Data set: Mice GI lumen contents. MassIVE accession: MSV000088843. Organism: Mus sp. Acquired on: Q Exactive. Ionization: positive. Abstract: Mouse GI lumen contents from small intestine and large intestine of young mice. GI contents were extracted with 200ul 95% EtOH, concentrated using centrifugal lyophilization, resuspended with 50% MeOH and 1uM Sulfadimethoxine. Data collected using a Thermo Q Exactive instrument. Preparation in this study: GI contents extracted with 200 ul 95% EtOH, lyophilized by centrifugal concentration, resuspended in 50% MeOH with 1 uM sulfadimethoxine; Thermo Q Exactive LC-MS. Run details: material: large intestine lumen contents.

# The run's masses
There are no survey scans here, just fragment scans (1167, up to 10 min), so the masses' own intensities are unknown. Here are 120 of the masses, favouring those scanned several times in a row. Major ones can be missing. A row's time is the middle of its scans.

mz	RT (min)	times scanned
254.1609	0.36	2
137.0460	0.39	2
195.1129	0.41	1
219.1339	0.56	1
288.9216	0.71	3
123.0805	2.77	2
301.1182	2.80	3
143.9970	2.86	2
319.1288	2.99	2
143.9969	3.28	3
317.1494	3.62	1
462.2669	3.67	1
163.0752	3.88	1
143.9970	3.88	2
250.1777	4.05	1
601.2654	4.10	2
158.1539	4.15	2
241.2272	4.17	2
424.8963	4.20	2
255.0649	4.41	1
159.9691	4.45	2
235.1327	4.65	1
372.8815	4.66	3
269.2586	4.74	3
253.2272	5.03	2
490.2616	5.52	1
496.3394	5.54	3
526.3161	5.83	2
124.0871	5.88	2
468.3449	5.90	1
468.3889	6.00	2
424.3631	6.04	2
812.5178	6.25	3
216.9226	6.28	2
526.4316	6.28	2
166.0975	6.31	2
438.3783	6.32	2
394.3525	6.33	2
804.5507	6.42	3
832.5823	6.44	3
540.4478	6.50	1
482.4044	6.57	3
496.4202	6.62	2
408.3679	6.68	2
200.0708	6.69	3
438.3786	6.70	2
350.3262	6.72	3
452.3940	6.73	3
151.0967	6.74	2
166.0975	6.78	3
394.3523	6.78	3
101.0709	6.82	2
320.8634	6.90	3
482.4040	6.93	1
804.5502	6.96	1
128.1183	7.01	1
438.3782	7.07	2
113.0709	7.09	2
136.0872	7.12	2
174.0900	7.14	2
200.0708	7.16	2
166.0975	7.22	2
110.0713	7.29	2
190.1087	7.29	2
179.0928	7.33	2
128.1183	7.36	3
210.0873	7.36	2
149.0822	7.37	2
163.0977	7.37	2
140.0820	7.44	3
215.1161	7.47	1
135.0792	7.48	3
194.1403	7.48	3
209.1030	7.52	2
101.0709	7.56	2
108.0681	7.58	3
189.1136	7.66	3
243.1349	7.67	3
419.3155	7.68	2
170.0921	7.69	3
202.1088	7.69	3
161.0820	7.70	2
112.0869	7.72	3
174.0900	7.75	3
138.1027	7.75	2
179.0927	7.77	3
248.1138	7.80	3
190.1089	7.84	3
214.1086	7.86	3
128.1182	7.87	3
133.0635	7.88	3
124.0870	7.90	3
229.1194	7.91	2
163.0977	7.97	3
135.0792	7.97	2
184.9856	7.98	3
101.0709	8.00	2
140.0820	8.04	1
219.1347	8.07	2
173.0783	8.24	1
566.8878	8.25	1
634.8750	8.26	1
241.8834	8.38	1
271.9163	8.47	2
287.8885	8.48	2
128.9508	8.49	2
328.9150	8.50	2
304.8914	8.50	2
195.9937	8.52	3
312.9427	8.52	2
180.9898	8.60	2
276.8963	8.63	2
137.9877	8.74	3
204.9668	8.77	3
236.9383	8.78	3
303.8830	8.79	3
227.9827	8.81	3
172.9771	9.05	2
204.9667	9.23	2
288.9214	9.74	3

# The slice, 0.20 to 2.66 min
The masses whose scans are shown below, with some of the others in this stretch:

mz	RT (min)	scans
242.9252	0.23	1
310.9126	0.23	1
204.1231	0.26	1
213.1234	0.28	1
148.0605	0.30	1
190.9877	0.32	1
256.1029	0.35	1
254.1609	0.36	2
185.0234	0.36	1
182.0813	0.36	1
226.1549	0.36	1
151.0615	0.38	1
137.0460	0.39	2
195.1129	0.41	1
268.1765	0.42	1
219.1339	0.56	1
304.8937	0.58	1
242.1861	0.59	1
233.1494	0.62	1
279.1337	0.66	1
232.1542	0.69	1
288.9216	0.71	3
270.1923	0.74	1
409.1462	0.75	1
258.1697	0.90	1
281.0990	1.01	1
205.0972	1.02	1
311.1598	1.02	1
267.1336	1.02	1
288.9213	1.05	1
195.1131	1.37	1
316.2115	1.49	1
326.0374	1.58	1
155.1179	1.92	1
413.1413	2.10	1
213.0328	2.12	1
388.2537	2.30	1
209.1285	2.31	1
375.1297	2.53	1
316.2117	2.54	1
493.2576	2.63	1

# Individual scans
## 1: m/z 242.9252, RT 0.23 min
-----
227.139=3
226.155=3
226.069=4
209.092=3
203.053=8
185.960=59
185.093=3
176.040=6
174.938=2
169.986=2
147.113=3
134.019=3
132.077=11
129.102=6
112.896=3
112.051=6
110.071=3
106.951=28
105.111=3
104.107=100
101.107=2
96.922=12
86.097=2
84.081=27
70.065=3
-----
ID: No annotation.

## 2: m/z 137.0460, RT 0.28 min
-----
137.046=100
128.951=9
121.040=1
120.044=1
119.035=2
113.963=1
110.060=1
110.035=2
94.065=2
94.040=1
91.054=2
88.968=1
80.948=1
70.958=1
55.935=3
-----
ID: The ion is C5H5N4O+. A better scan would help confirm this.

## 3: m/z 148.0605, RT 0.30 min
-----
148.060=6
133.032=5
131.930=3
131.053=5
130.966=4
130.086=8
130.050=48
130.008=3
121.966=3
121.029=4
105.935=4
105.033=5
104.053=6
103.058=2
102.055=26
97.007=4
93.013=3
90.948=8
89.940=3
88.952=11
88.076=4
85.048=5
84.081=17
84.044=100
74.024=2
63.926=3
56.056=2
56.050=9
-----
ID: Likely glutamic acid, NC(CCC(=O)O)C(=O)O (C5H9NO4, [M+H]+). Confidence 0.89. Class: Carboxylic acids and derivatives.
Candidates for C5H9NO4 [M+H]+, with the chance of each:
  glutamic acid, NC(CCC(=O)O)C(=O)O (0.89)
  something else (0.11)
Peak assignments:
  56.050 = C3H6N+ loss of C2H4O4
  84.044 = C4H6NO+ loss of CH2O2 + H2O
  102.055 = C4H8NO2+ loss of CH2O2
  130.050 = C5H8NO3+ loss of H2O
  148.060 = C5H10NO4+ precursor

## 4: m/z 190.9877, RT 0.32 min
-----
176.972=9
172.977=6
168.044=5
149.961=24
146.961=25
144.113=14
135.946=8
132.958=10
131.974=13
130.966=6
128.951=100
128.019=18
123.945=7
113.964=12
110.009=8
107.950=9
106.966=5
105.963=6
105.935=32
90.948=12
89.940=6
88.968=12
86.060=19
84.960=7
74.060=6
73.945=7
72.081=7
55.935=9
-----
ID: Reads as inorganic or metal-containing ion. Confidence 0.80.

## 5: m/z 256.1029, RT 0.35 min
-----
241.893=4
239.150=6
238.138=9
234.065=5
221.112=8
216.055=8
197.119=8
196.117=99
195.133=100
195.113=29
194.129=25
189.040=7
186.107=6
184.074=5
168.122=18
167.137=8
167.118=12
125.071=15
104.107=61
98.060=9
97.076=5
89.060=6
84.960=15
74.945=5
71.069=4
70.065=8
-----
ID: The ion is C8H18NO8+. A better scan would help confirm this.

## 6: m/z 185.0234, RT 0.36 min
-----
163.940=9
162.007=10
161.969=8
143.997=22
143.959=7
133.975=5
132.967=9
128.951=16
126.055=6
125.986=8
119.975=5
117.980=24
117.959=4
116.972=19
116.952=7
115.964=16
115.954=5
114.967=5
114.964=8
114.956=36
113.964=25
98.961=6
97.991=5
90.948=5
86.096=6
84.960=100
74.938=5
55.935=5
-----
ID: Reads as inorganic or metal-containing ion. Confidence 0.80.

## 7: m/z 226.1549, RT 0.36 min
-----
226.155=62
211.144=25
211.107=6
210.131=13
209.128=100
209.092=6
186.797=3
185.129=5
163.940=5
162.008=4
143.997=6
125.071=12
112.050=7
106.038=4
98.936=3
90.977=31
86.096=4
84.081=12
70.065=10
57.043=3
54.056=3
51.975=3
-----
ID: C11H20N3O2+; most likely C11H19N3O2 as [M+H]+. No structure assigned. Confidence 0.83.
Candidates for C11H19N3O2 [M+H]+, with the chance of each:
  NCCCCC1NC(=O)C2CCCN2C1=O (0.35)
  something else (0.65)
Peak assignments:
  70.065 = C4H8N+ loss of C7H12N2O2
  84.081 = C5H10N+ loss of C6H10N2O2
  86.096 = C5H12N+ loss of C6H8N2O2
  112.050 = C4H6N3O+ loss of C7H14O
  125.071 = C6H9N2O+ loss of C5H11NO
  185.129 = C9H17N2O2+ loss of C2H3N
  209.128 = C11H17N2O2+ loss of NH3
  226.155 = C11H20N3O2+ precursor

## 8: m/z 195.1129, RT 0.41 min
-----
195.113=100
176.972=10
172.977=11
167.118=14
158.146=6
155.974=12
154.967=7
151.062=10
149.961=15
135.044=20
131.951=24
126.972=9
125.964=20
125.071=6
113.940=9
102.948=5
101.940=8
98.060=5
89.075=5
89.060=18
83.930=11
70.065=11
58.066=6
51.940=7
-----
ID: Tentative composition C10H15N2O2+. Another ion of the same compound would help confirm this.

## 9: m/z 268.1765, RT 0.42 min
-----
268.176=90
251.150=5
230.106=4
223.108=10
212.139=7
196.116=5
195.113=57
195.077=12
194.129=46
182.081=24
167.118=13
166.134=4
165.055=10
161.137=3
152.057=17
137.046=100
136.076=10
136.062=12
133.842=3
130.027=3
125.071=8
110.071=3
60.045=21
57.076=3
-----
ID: Fragments with one fitting formula: 167.118 C9H15N2O+, 137.046 C5H5N4O+, 136.062 C5H6N5+, 125.071 C6H9N2O+, 60.045 C2H6NO+.

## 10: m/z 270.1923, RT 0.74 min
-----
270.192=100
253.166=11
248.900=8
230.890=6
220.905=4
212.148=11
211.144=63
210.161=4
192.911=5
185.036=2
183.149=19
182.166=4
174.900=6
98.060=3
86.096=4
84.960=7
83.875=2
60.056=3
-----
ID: Tentatively cyclo(L-Leu-Arg), CC(C)CC1NC(=O)C(CCCNC(=N)N)NC1=O or a related isomer (C12H23N5O2, [M+H]+). Confidence 0.50.
Candidates for C12H23N5O2 [M+H]+, with the chance of each:
  cyclo(L-Leu-Arg), CC(C)CC1NC(=O)C(CCCNC(=N)N)NC1=O (0.36)
  CCC(C)C1NC(=O)C(CCCNC(=N)N)NC1=O (in silico) (0.08)
  something else (0.56)
Peak assignments:
  86.096 = C5H12N+ loss of C7H12N4O2
  98.060 = C5H8NO+ loss of C7H16N4O
  182.166 = C10H20N3+ loss of C2H4N2O2
  183.149 = C10H19N2O+ loss of C2H5N3O
  210.161 = C11H20N3O+ loss of CH4N2O
  211.144 = C11H19N2O2+ loss of CH5N3
  253.166 = C12H21N4O2+ loss of NH3
  270.192 = C12H24N5O2+ precursor

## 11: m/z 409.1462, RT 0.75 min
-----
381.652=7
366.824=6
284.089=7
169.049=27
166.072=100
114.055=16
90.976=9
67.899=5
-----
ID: Tentative formulas, best first: C16H21N6O7+, score 0.13. Fragments with one fitting formula: 169.049 C8H9O4+, 166.072 C6H8N5O+, 114.055 C5H8NO2+.

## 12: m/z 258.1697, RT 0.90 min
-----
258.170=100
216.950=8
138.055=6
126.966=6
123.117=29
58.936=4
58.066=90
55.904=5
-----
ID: Tentative composition C13H24NO4+. Confidence 0.74.
Candidates for C13H23NO4 [M+H]+, with the chance of each:
  4-oxo-4-(2,2,6,6-tetramethylpiperidin-4-yl)oxybutanoic acid, CC1(C)CC(OC(=O)CCC(=O)O)CC(C)(C)N1 (0.12)
  something else (0.88)
Peak assignments:
  58.066 = C3H8N+
  123.117 = C9H15+ loss of C4H9NO4
  138.055 = C7H8NO2+
  258.170 = C13H24NO4+ precursor

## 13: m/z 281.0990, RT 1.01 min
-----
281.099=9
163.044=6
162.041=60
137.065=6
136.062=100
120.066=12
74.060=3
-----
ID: [M+H]+ of C10H12N6O4; best candidate, uncertain: 3-hydroxy-2-(7H-purin-6-ylcarbamoylamino)butanoic acid, CC(O)C(NC(=O)Nc1ncnc2nc[nH]c12)C(=O)O. Confidence 0.56.
Candidates for C10H12N6O4 [M+H]+, with the chance of each:
  3-hydroxy-2-(7H-purin-6-ylcarbamoylamino)butanoic acid, CC(O)C(NC(=O)Nc1ncnc2nc[nH]c12)C(=O)O (0.56)
  something else (0.44)
Peak assignments:
  120.066 = C4H10NO3+ loss of C6H3N5O
  136.062 = C5H6N5+ loss of C5H7NO4
  162.041 = C6H4N5O+ loss of C4H9NO3
  281.099 = C10H13N6O4+ precursor

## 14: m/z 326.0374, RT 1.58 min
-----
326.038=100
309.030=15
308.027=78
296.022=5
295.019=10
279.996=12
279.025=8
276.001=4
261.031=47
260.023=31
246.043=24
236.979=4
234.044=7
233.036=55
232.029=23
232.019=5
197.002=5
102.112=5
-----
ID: Likely Urothion, CSc1c(C(O)CO)sc2nc3nc(N)[nH]c(=O)c3nc12 (C11H11N5O3S2, [M+H]+). Confidence 0.76.
Candidates for C11H11N5O3S2 [M+H]+, with the chance of each:
  Urothion, CSc1c(C(O)CO)sc2nc3nc(N)[nH]c(=O)c3nc12 (0.76)
  something else (0.24)
Peak assignments:
  197.002 = C7H5N2O3S+ loss of C4H7N3S
  232.029 = C9H6N5OS+ loss of C2H6O2S
  233.036 = C9H7N5OS+•
  234.044 = C9H8N5OS+ loss of C2H4O2S
  236.979 = C9H5N2O2S2+ loss of C2H7N3O
  260.023 = C10H6N5O2S+
  261.031 = C10H7N5O2S+•
  276.001 = C10H6N5OS2+
  279.025 = C10H9N5OS2+•
  279.996 = C9H6N5O2S2+ loss of C2H6O
  295.019 = C10H9N5O2S2+•
  308.027 = C11H10N5O2S2+ loss of H2O
  326.038 = C11H12N5O3S2+ precursor

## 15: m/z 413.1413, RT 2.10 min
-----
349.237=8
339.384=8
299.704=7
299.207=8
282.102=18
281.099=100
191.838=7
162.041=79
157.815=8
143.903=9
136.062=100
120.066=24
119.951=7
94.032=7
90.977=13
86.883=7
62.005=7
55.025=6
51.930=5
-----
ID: [M+H]+ of C15H20N6O8; best candidate, uncertain: N6-Threonylcarbamoyladenosine, CC(O)C(NC(=O)Nc1ncnc2c1ncn2C1OC(CO)C(O)C1O)C(=O)O. Another ion of the same compound would help confirm this. Confidence 0.66.
Peak assignments:
  120.066 = C4H10NO3+
  136.062 = C5H6N5+
  162.041 = C6H4N5O+
  281.099 = C10H13N6O4+ loss of C5H8O4

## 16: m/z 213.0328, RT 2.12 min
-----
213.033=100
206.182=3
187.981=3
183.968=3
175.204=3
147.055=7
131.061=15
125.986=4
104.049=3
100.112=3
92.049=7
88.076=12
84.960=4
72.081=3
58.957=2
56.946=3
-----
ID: [M+H]+ of C8H8N2O3S; best candidate, uncertain: 1-methylbenzimidazole-2-sulfonic acid, Cn1c(S(=O)(=O)O)nc2ccccc21.

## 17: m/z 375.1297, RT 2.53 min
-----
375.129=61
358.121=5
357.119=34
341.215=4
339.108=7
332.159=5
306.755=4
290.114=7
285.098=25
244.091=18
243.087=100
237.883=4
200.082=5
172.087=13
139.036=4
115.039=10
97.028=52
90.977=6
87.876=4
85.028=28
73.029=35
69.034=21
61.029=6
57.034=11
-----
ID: C17H19N4O6+; most likely C17H18N4O6 as [M+H]+. No structure assigned. Confidence 0.97.
Peak assignments:
  57.034 = C3H5O+
  61.029 = C2H5O2+
  69.034 = C4H5O+
  73.029 = C3H5O2+
  85.028 = C4H5O2+
  97.028 = C5H5O2+
  115.039 = C5H7O3+
  172.087 = C10H10N3+
  200.082 = C11H10N3O+ loss of C6H9NO5
  243.087 = C12H11N4O2+ loss of C5H8O4
  285.098 = C14H13N4O3+ loss of C3H6O3
  290.114 = C14H16N3O4+ loss of C3H3NO2
  339.108 = C17H15N4O4+ loss of 2 H2O
  357.119 = C17H17N4O5+ loss of H2O
  375.129 = C17H19N4O6+ precursor

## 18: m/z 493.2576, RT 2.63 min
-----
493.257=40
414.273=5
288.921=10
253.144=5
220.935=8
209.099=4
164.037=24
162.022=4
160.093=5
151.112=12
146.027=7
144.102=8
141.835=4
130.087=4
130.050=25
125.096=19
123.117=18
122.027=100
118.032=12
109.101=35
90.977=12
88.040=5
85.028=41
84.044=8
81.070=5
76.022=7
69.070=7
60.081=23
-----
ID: Tentative formulas, best first: C22H41N2O8S+, score 0.56. Assuming C22H41N2O8S+: fragment formulas: 253.144 C14H21O4+, 209.099 C12H17OS+, 164.037 C5H10NO3S+, 162.022 C5H8NO3S+, 151.112 C10H15O+, 146.027 C5H8NO2S+, 144.102 C7H14NO2+, 130.087 C6H12NO2+, 130.050 C5H8NO3+, 125.096 C8H13O+, 123.117 C9H15+, 122.027 C3H8NO2S+, 118.032 C4H8NOS+, 109.101 C8H13+, 88.040 C3H6NO2+, 85.028 C4H5O2+, 84.044 C4H6NO+, 81.070 C6H9+, 76.022 C2H6NS+, 69.070 C5H9+, 60.081 C3H10N+.

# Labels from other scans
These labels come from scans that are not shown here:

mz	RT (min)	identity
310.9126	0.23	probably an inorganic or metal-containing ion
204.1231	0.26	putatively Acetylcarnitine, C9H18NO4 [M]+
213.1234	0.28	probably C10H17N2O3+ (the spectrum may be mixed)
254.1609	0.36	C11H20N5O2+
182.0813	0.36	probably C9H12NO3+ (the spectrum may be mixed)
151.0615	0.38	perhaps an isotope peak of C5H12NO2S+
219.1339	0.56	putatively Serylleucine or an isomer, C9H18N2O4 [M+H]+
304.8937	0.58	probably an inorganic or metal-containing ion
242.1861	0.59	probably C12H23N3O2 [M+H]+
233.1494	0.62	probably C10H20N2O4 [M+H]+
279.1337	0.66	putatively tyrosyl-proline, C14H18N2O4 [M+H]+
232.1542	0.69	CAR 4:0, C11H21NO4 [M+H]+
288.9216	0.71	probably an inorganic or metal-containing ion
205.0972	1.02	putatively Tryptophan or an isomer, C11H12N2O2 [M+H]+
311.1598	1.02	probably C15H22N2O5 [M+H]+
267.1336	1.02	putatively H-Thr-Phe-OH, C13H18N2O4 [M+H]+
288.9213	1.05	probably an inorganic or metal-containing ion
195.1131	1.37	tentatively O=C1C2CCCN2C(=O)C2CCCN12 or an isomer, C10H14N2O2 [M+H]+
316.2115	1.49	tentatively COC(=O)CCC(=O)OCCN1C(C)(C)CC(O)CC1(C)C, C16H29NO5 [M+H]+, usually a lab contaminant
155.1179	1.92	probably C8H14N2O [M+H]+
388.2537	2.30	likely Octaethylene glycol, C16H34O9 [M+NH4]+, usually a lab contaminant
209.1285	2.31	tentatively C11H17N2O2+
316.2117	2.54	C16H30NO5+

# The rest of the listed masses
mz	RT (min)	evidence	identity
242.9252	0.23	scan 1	unassigned
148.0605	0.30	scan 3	likely glutamic acid, C5H9NO4 [M+H]+
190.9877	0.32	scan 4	probably an inorganic or metal-containing ion
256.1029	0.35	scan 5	probably C8H18NO8+
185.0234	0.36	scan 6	probably an inorganic or metal-containing ion
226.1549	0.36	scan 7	probably C11H19N3O2 [M+H]+
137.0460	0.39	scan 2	probably C5H5N4O+
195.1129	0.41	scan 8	tentatively C10H15N2O2+
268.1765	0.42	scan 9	unassigned
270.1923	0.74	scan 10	tentatively cyclo(L-Leu-Arg) or an isomer, C12H23N5O2 [M+H]+
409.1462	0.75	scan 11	unassigned
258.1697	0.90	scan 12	tentatively C13H24NO4+
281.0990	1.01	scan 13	tentatively 3-hydroxy-2-(7H-purin-6-ylcarbamoylamino)butanoic acid, C10H12N6O4 [M+H]+
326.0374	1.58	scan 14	likely Urothion, C11H11N5O3S2 [M+H]+
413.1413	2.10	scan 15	tentatively N6-Threonylcarbamoyladenosine, C15H20N6O8 [M+H]+
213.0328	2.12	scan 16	tentatively 1-methylbenzimidazole-2-sulfonic acid, C8H8N2O3S [M+H]+, usually a lab contaminant
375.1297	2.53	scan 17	probably C17H18N4O6 [M+H]+
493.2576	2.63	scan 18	unassigned